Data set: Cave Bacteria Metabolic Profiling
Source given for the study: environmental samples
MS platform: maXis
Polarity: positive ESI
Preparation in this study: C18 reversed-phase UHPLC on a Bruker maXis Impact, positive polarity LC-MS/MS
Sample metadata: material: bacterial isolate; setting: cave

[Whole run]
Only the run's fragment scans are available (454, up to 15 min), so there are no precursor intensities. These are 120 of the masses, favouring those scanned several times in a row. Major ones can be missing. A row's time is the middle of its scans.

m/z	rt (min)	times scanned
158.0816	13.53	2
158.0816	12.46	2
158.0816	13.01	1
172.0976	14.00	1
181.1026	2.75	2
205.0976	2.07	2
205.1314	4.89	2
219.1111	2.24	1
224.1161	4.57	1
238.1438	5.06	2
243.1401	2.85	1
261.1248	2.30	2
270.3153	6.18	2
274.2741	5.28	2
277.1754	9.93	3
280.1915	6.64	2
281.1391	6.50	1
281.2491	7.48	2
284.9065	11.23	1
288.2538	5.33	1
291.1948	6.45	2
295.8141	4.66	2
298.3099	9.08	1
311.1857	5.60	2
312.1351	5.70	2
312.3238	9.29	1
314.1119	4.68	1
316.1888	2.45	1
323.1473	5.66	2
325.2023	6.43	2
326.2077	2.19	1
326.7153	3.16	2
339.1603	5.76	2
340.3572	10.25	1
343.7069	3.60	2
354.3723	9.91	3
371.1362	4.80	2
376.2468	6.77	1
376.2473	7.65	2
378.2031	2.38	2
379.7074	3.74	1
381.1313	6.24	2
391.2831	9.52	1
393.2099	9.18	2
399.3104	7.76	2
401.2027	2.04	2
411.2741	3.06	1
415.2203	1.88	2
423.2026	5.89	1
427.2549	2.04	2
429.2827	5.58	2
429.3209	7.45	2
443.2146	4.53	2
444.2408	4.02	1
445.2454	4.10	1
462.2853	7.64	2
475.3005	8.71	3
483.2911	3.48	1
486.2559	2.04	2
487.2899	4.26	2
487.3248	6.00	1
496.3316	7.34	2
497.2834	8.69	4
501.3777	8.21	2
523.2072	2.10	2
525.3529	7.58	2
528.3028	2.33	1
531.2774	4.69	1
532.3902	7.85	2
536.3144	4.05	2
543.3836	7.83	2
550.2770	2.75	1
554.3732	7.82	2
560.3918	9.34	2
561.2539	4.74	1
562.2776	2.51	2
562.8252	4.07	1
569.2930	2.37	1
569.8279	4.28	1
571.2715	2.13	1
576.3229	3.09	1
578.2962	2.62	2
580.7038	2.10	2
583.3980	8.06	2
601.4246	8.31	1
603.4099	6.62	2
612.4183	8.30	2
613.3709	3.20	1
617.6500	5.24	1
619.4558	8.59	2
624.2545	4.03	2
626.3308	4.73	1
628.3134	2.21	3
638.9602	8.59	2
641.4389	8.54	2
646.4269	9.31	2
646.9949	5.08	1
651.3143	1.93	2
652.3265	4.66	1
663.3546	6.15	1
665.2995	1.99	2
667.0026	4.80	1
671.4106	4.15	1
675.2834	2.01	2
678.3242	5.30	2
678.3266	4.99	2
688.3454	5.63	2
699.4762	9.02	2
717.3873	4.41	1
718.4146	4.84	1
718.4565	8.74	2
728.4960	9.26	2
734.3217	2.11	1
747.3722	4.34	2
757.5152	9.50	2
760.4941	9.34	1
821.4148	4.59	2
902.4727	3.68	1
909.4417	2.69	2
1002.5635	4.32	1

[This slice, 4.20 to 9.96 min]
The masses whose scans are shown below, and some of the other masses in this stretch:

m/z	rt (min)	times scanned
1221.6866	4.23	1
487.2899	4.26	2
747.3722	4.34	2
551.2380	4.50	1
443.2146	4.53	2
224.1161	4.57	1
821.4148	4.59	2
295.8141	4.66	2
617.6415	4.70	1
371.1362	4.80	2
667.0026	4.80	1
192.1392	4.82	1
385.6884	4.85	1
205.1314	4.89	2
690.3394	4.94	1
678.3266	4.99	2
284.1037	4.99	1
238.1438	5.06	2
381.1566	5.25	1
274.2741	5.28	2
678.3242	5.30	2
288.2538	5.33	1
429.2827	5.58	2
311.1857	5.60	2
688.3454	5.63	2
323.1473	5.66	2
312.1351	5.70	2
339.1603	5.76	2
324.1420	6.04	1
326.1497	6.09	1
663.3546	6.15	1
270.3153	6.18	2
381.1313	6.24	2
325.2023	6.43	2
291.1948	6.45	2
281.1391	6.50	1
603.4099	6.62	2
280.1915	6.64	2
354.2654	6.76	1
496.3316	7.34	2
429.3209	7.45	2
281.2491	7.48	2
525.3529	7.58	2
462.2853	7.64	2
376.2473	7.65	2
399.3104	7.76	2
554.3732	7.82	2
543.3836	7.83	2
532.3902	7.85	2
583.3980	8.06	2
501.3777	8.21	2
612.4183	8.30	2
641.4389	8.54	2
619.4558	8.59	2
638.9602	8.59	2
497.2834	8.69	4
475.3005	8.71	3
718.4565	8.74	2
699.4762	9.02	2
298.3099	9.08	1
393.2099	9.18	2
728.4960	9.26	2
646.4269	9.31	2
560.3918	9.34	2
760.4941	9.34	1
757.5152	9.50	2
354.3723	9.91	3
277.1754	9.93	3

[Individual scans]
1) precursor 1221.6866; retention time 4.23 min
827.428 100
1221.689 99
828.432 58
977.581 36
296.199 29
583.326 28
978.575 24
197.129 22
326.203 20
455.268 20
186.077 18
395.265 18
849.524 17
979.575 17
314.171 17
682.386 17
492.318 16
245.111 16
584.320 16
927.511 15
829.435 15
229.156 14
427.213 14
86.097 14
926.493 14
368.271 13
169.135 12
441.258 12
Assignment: By mass alone: 86.097 C5H12N+. No formula scored well. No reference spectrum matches.

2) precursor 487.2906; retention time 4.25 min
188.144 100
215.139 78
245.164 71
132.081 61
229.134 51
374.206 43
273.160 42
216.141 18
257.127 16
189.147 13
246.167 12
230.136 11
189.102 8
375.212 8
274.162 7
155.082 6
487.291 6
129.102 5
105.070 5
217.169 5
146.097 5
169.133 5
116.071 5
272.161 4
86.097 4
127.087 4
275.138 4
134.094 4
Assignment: C26H39N4O5+; most likely C26H38N4O5 as [M+H]+. No structure assigned. Confidence 0.76.
Peak assignments: m/z 86.097 C5H12N+; m/z 105.070 C8H9+; m/z 116.071 C5H10NO2+; m/z 127.087 C6H11N2O+; m/z 129.102 C6H13N2O+; m/z 132.081 C9H10N+; m/z 146.097 C10H12N+; m/z 155.082 C7H11N2O2+; m/z 169.133 C9H17N2O+; m/z 188.144 C13H18N+; m/z 189.102 C11H13N2O+; m/z 215.139 C10H19N2O3+; m/z 217.169 C14H21N2+; m/z 229.134 C14H17N2O+; m/z 245.164 C15H21N2O+; m/z 272.161 C12H22N3O4+; m/z 273.160 C16H21N2O2+; m/z 374.206 C20H28N3O4+; m/z 487.291 C26H39N4O5+ (precursor)

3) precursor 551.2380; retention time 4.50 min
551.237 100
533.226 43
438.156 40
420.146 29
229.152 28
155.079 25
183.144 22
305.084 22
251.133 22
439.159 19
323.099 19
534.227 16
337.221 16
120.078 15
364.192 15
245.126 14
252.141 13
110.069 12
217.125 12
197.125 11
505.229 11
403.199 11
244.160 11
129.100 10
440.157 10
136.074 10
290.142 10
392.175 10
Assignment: Neutral losses: H2O to 533.226, CH2O2 to 505.229. No formula scored well. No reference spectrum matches.

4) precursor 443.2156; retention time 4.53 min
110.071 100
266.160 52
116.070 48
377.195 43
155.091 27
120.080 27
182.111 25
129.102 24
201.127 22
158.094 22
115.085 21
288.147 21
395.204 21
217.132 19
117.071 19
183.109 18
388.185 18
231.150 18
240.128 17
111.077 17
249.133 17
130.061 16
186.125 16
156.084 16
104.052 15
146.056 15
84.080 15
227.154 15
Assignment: By mass alone: 116.070 C5H10NO2+, 84.080 C5H10N+. No formula scored well. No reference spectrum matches.

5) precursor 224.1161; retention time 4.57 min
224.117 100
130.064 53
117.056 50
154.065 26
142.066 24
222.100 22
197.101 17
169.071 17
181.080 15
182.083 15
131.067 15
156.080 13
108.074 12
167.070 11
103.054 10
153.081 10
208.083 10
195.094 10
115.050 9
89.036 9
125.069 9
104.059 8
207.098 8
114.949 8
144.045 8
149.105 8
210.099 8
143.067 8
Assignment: The ion is C14H14N3+. This scan alone may not settle the call.

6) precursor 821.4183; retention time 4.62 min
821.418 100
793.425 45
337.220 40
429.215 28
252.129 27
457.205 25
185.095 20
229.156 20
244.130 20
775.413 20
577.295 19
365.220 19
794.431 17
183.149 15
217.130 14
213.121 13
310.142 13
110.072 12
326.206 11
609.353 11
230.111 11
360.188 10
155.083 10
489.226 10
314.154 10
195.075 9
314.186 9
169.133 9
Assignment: Best ion formula, uncertain: C41H57N8O10+. This scan alone may not settle the call. Confidence 0.70.
Peak assignments: m/z 110.072 C5H8N3+; m/z 155.083 C7H11N2O2+; m/z 169.133 C9H17N2O+; m/z 183.149 C10H19N2O+; m/z 185.095 C13H13O+; m/z 217.130 C8H17N4O3+; m/z 229.156 C11H21N2O3+; m/z 252.129 C7H18N5O5+; m/z 775.413 C40H55N8O8+ (loss of CH2O2); m/z 793.425 C40H57N8O9+ (loss of CO); m/z 821.418 C41H57N8O10+ (precursor)

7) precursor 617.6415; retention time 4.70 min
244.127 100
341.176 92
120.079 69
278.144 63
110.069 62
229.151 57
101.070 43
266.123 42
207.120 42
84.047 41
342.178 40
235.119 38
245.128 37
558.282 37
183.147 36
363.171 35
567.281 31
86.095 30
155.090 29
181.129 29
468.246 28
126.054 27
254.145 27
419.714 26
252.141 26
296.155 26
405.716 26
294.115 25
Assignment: By mass alone: 101.070 C4H9N2O+, 86.095 C5H12N+. No formula scored well. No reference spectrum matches.

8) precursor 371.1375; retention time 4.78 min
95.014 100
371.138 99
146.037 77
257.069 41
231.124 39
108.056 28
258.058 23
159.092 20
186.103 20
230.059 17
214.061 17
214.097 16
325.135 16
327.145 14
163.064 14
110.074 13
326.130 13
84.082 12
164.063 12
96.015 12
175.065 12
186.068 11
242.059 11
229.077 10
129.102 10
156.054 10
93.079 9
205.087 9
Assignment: Neutral losses: CO2 to 327.145, CH2O2 to 325.135. Candidate ion formulas, none certain: C23H19N2O3+, score 0.64. If right, neutral C23H18N2O3, [M+H]+. Under C23H19N2O3+: peaks explained: 325.135 C22H17N2O+, 257.069 C17H9N2O+, 229.077 C16H9N2+, 205.087 C12H13O3+, 159.092 C10H11N2+, 95.014 C5H3O2+, 84.082 C5H10N+. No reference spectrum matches.

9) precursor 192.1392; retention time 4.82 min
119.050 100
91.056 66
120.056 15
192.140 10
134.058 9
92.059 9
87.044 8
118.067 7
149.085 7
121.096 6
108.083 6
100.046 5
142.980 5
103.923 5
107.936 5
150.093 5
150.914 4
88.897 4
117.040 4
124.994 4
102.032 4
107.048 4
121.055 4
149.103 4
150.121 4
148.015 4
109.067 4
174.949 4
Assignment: The ion is C12H18NO+. Confidence 1.00. Likely class: Benzene and substituted derivatives.
Peak assignments: m/z 91.056 C7H7+; m/z 102.032 C7H4N+; m/z 107.048 C7H7O+ (loss of C5H11N); m/z 108.083 C7H10N+ (loss of C5H8O); m/z 109.067 C7H9O+ (loss of C5H9N); m/z 118.067 C8H8N+ (loss of C4H10O); m/z 119.050 C8H7O+ (loss of C4H11N); m/z 150.093 C9H12NO+ (loss of C3H6); m/z 192.140 C12H18NO+ (precursor)

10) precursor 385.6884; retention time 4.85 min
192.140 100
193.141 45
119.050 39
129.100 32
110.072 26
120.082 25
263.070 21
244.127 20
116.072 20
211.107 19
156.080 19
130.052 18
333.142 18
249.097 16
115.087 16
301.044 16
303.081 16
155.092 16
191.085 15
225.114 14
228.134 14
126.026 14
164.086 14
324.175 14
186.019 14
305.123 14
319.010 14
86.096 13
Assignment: By mass alone: 116.072 C5H10NO2+, 115.087 C5H11N2O+, 86.096 C5H12N+. No formula scored well. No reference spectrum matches.

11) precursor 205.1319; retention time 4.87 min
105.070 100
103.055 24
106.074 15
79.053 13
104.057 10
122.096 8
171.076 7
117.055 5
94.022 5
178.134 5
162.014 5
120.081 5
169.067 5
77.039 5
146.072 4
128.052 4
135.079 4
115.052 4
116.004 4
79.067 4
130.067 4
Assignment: Best ion formula, uncertain: C12H17N2O+. Confidence 0.60.
Peak assignments: m/z 77.039 C6H5+; m/z 79.053 C6H7+; m/z 103.055 C8H7+; m/z 105.070 C8H9+; m/z 120.081 C8H10N+ (loss of C4H7NO); m/z 122.096 C8H12N+ (loss of C4H5NO); m/z 130.067 C9H8N+ (loss of C3H9NO); m/z 135.079 C9H11O+ (loss of C3H6N2)

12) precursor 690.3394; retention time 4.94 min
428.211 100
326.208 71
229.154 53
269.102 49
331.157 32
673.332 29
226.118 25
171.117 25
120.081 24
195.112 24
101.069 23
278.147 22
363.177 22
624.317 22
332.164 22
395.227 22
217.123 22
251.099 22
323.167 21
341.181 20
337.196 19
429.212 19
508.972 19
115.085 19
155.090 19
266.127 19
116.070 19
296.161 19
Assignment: By mass alone: 116.070 C5H10NO2+, 115.085 C5H11N2O+. No formula scored well. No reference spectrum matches.

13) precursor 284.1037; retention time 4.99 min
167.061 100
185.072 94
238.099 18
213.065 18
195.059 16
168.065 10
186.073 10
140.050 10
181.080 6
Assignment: C15H14N3O3+; most likely C15H13N3O3 as [M+H]+. No structure assigned. Confidence 0.98. Likely class: Indoles and derivatives.
Possible structures for C15H13N3O3 [M+H]+ (probability): 2-(9H-pyrido[3,4-b]indole-3-carbonylamino)propanoic acid, CC(NC(=O)c1cc2c(cn1)[nH]c1ccccc12)C(=O)O (0.51); CC(NC(=O)c1nccc2c1[nH]c1ccccc12)C(=O)O (in silico) (0.08); something else (0.41)
Peak assignments: m/z 140.050 C10H6N+; m/z 167.061 C11H7N2+; m/z 185.072 C11H9N2O+ (loss of C4H5NO2); m/z 213.065 C12H9N2O2+ (loss of C3H5NO); m/z 238.099 C14H12N3O+ (loss of CH2O2)

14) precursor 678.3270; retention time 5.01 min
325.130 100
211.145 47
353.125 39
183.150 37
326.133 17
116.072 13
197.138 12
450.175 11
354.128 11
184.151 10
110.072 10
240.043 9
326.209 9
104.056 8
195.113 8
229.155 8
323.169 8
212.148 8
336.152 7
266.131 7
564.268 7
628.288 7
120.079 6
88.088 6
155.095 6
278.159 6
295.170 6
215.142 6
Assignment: By mass alone: 116.072 C5H10NO2+, 88.088 C3H10N3+. No formula scored well. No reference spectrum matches.

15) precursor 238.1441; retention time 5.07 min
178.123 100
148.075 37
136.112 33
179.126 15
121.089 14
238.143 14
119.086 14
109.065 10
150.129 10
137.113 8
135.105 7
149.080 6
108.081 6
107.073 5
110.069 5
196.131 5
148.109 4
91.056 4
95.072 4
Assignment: C13H20NO3+; most likely C13H19NO3 as [M+H]+. No structure assigned. Confidence 0.80.
Peak assignments: m/z 91.056 C7H7+; m/z 108.081 C7H10N+; m/z 109.065 C7H9O+; m/z 119.086 C9H11+; m/z 136.112 C9H14N+; m/z 148.075 C9H10NO+ (loss of C4H10O2); m/z 150.129 C10H16N+ (loss of C3H4O3); m/z 178.123 C11H16NO+ (loss of C2H4O2); m/z 196.131 C11H18NO2+ (loss of C2H2O); m/z 238.143 C13H20NO3+ (precursor)

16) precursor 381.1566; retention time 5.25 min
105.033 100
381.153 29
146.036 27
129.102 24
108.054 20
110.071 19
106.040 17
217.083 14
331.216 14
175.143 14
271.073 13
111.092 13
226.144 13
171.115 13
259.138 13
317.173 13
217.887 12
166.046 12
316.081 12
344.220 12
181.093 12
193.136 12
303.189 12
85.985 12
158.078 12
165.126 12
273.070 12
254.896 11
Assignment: Candidate ion formulas, none certain: C20H21N4O4+, score 0.13. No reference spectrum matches.

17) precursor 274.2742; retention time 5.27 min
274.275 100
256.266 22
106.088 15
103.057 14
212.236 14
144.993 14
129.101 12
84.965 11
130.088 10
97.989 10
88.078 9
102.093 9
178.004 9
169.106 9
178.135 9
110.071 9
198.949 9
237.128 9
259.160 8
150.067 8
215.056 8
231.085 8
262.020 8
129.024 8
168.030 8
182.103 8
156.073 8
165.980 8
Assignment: Best ion formula, uncertain: C16H36NO2+.

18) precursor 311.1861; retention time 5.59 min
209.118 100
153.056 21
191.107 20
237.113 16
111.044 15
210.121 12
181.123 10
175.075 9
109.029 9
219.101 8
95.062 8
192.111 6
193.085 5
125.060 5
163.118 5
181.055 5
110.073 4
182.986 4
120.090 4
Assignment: C17H27O5+; most likely C17H26O5 as [M+H]+. No structure assigned. Confidence 0.85.
Peak assignments: m/z 109.029 C6H5O2+; m/z 111.044 C6H7O2+; m/z 125.060 C7H9O2+; m/z 153.056 C8H9O3+; m/z 181.123 C11H17O2+; m/z 191.107 C12H15O2+; m/z 193.085 C11H13O3+; m/z 209.118 C12H17O3+; m/z 237.113 C13H17O4+ (loss of C4H10O)

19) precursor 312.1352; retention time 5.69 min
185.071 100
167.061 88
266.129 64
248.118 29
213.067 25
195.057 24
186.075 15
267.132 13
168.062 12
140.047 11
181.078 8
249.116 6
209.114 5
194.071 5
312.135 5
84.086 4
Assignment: [M+H]+ of C17H17N3O3; best candidate, uncertain: CC(C)C(NC(=O)c1cc2c(cn1)[nH]c1ccccc12)C(=O)O. Confidence 0.56.
Possible structures for C17H17N3O3 [M+H]+ (probability): CC(C)C(NC(=O)c1cc2c(cn1)[nH]c1ccccc12)C(=O)O (0.56); CC(C)C(NC(=O)c1nccc2c1[nH]c1ccccc12)C(=O)O (in silico) (0.05); something else (0.39)
Peak assignments: m/z 167.061 C11H7N2+; m/z 185.071 C11H9N2O+; m/z 194.071 C12H8N3+; m/z 195.057 C12H7N2O+; m/z 213.067 C12H9N2O2+ (loss of C5H9NO); m/z 248.118 C16H14N3+ (loss of CH2O2 + H2O); m/z 266.129 C16H16N3O+ (loss of CH2O2); m/z 312.135 C17H18N3O3+ (precursor)

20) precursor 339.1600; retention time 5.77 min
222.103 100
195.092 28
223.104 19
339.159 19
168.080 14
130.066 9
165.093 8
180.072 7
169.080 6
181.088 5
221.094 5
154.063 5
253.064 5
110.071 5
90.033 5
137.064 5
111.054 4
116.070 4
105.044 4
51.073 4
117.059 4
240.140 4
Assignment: C22H19N4+; most likely C22H18N4 as [M+H]+. No structure assigned. Confidence 0.92. Likely class: Indoles and derivatives.
Possible structures for C22H18N4 [M+H]+ (probability): 2,5-bis(3-indolylmethyl)pyrazine, c1ccc2c(Cc3cnc(Cc4c[nH]c5ccccc45)cn3)c[nH]c2c1 (0.45); something else (0.55)
Peak assignments: m/z 90.033 C6H4N+; m/z 105.044 C6H5N2+; m/z 110.071 C5H8N3+; m/z 130.066 C9H8N+; m/z 168.080 C12H10N+; m/z 195.092 C13H11N2+; m/z 222.103 C14H12N3+; m/z 339.159 C22H19N4+ (precursor)

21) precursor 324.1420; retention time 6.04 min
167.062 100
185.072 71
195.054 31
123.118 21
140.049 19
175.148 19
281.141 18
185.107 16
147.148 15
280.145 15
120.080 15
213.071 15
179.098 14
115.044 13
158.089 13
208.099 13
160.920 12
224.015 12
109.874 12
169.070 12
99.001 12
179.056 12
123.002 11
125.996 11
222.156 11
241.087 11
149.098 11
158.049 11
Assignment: By mass alone: 147.148 C7H19N2O+, 123.118 C9H15+. No formula scored well. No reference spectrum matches.

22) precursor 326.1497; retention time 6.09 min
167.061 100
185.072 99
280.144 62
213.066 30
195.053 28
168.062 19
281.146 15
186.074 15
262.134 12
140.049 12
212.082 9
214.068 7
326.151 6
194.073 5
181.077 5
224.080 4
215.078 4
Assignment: C18H20N3O3+; most likely C18H19N3O3 as [M+H]+. No structure assigned. Confidence 0.98.
Possible structures for C18H19N3O3 [M+H]+ (probability): CCC(C)C(NC(=O)c1cc2c(cn1)[nH]c1ccccc12)C(=O)O (0.12); CCC(C)C(NC(=O)c1nccc2c1[nH]c1ccccc12)C(=O)O (in silico) (0.09); CC(C)CC(NC(=O)c1cc2c(cn1)[nH]c1ccccc12)C(=O)O (0.05); something else (0.74)
Peak assignments: m/z 140.049 C10H6N+; m/z 167.061 C11H7N2+; m/z 181.077 C12H9N2+; m/z 185.072 C11H9N2O+; m/z 195.053 C12H7N2O+; m/z 212.082 C12H10N3O+; m/z 213.066 C12H9N2O2+; m/z 224.080 C13H10N3O+; m/z 262.134 C17H16N3+ (loss of CH2O2 + H2O); m/z 280.144 C17H18N3O+ (loss of CH2O2); m/z 326.151 C18H20N3O3+ (precursor)

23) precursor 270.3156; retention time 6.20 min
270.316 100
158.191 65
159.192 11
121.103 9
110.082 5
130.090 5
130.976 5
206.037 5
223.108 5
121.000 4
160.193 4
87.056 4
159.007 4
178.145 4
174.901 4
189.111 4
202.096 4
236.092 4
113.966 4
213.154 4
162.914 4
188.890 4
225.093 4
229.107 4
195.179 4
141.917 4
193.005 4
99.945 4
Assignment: Best ion formula, uncertain: C18H40N+. Confidence 0.84. Likely class: Organonitrogen compounds.
Peak assignments: m/z 158.191 C10H24N+; m/z 270.316 C18H40N+ (precursor)

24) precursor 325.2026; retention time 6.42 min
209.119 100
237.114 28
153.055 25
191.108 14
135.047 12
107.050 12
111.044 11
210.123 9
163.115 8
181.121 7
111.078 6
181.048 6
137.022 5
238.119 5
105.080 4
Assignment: C18H29O5+; most likely C18H28O5 as [M+H]+. No structure assigned. This scan alone may not settle the call. Confidence 0.88.
Peak assignments: m/z 107.050 C7H7O+; m/z 111.044 C6H7O2+; m/z 137.022 C7H5O3+; m/z 153.055 C8H9O3+; m/z 181.048 C9H9O4+; m/z 181.121 C11H17O2+; m/z 191.108 C12H15O2+; m/z 209.119 C12H17O3+; m/z 237.114 C13H17O4+ (loss of C5H12O)

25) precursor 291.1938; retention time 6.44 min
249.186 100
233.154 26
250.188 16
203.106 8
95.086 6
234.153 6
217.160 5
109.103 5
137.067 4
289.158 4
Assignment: The ion is C18H27O3+. Confidence 1.00.
Possible structures (probability): COC(=O)CC(O)c1cc(C(C)(C)C)c(O)c(C(C)(C)C)c1 as [M+H-H2O]+ (0.08); 1-(3,5-ditert-butyl-4-hydroxyphenyl)butane-1,3-dione, CC(=O)CC(=O)c1cc(C(C)(C)C)c(O)c(C(C)(C)C)c1 as [M+H]+ (0.05); something else (0.87)
Peak assignments: m/z 95.086 C7H11+; m/z 109.103 C8H13+; m/z 203.106 C13H15O2+ (loss of C5H12O); m/z 217.160 C15H21O+ (loss of C3H6O2); m/z 233.154 C15H21O2+ (loss of C3H6O); m/z 249.186 C16H25O2+ (loss of C2H2O)

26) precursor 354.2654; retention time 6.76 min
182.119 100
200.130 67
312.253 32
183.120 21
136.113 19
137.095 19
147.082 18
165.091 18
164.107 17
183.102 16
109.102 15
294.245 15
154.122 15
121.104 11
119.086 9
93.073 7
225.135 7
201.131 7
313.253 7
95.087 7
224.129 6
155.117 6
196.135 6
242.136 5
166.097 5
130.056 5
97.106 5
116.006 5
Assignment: The ion is C20H36NO4+. Confidence 1.00.
Peak assignments: m/z 95.087 C7H11+; m/z 109.102 C8H13+; m/z 119.086 C9H11+; m/z 136.113 C9H14N+; m/z 137.095 C9H13O+; m/z 147.082 C10H11O+; m/z 154.122 C9H16NO+; m/z 164.107 C10H14NO+; m/z 165.091 C10H13O2+; m/z 182.119 C10H16NO2+; m/z 183.102 C10H15O3+; m/z 196.135 C11H18NO2+; m/z 200.130 C10H18NO3+; m/z 224.129 C12H18NO3+; m/z 294.245 C18H32NO2+ (loss of C2H4O2); m/z 312.253 C18H34NO3+ (loss of C2H2O)

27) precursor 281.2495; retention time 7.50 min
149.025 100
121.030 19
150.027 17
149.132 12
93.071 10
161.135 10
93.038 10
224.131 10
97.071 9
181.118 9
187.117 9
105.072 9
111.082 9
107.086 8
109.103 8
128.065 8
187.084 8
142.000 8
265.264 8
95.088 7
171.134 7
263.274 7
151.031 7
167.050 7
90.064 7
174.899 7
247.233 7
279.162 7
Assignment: Best ion formula, uncertain: C18H33O2+. This scan alone may not settle the call. Much of the strong signal is not assigned to this ion.

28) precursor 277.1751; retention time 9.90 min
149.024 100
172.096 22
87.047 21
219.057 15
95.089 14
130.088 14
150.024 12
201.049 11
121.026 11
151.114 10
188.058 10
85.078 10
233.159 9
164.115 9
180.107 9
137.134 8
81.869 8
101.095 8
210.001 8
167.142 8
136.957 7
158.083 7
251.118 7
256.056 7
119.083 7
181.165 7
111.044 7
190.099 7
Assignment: By mass alone: 137.134 C10H17+, 130.088 C6H12NO2+. No formula scored well. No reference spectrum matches.

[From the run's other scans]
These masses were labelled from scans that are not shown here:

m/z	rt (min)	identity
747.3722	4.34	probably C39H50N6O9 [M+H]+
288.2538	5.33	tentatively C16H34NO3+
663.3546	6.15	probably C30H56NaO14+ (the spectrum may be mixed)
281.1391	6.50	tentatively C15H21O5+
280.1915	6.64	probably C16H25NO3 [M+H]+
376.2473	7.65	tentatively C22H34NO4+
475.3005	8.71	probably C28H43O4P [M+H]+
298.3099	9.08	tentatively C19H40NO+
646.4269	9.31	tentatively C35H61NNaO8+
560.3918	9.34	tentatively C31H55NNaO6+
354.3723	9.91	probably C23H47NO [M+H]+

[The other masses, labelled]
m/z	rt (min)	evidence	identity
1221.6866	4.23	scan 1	unassigned
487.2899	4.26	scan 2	probably C26H38N4O5 [M+H]+
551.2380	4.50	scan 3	unassigned
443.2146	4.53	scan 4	unassigned
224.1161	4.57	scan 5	probably C14H14N3+
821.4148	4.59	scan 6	tentatively C41H57N8O10+
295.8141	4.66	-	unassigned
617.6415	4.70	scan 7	unassigned
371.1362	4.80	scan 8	unassigned
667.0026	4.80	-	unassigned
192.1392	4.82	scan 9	C12H18NO+
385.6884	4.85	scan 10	unassigned
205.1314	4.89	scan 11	tentatively C12H17N2O+
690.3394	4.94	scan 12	unassigned
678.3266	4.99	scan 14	unassigned
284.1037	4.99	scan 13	probably C15H13N3O3 [M+H]+
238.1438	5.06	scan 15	probably C13H19NO3 [M+H]+
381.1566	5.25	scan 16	unassigned
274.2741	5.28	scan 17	tentatively C16H36NO2+
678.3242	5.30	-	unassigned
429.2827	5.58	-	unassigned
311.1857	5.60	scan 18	probably C17H26O5 [M+H]+
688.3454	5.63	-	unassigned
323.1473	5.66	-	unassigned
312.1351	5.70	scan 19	tentatively CC(C)C(NC(=O)c1cc2c(cn1)[nH]c1ccccc12)C(=O)O, C17H17N3O3 [M+H]+
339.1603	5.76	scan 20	probably C22H18N4 [M+H]+
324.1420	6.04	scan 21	unassigned
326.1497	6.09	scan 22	probably C18H19N3O3 [M+H]+
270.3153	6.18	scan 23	tentatively C18H40N+
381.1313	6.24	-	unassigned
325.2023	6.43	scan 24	probably C18H28O5 [M+H]+
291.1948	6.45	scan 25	C18H27O3+
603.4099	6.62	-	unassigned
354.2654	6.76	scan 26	C20H36NO4+
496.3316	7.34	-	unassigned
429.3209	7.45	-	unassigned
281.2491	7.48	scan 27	tentatively C18H33O2+ (the spectrum may be mixed)
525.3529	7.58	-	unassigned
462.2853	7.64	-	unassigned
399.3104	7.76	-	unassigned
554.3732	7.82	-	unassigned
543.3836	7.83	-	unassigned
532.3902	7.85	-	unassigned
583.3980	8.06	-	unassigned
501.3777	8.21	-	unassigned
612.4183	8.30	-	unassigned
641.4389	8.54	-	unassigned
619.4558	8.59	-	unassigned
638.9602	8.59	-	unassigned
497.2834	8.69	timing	probably [M+Na]+ of the molecule that gives 475.3005 (C28H43O4P)
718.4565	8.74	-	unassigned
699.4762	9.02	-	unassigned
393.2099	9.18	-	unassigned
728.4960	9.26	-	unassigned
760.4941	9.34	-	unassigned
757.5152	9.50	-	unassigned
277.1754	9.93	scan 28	unassigned

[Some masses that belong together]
- At 8.71 min, 2 masses probably come from one molecule, C28H43O4P: 475.3005 [M+H]+ and 497.2834 [M+Na]+.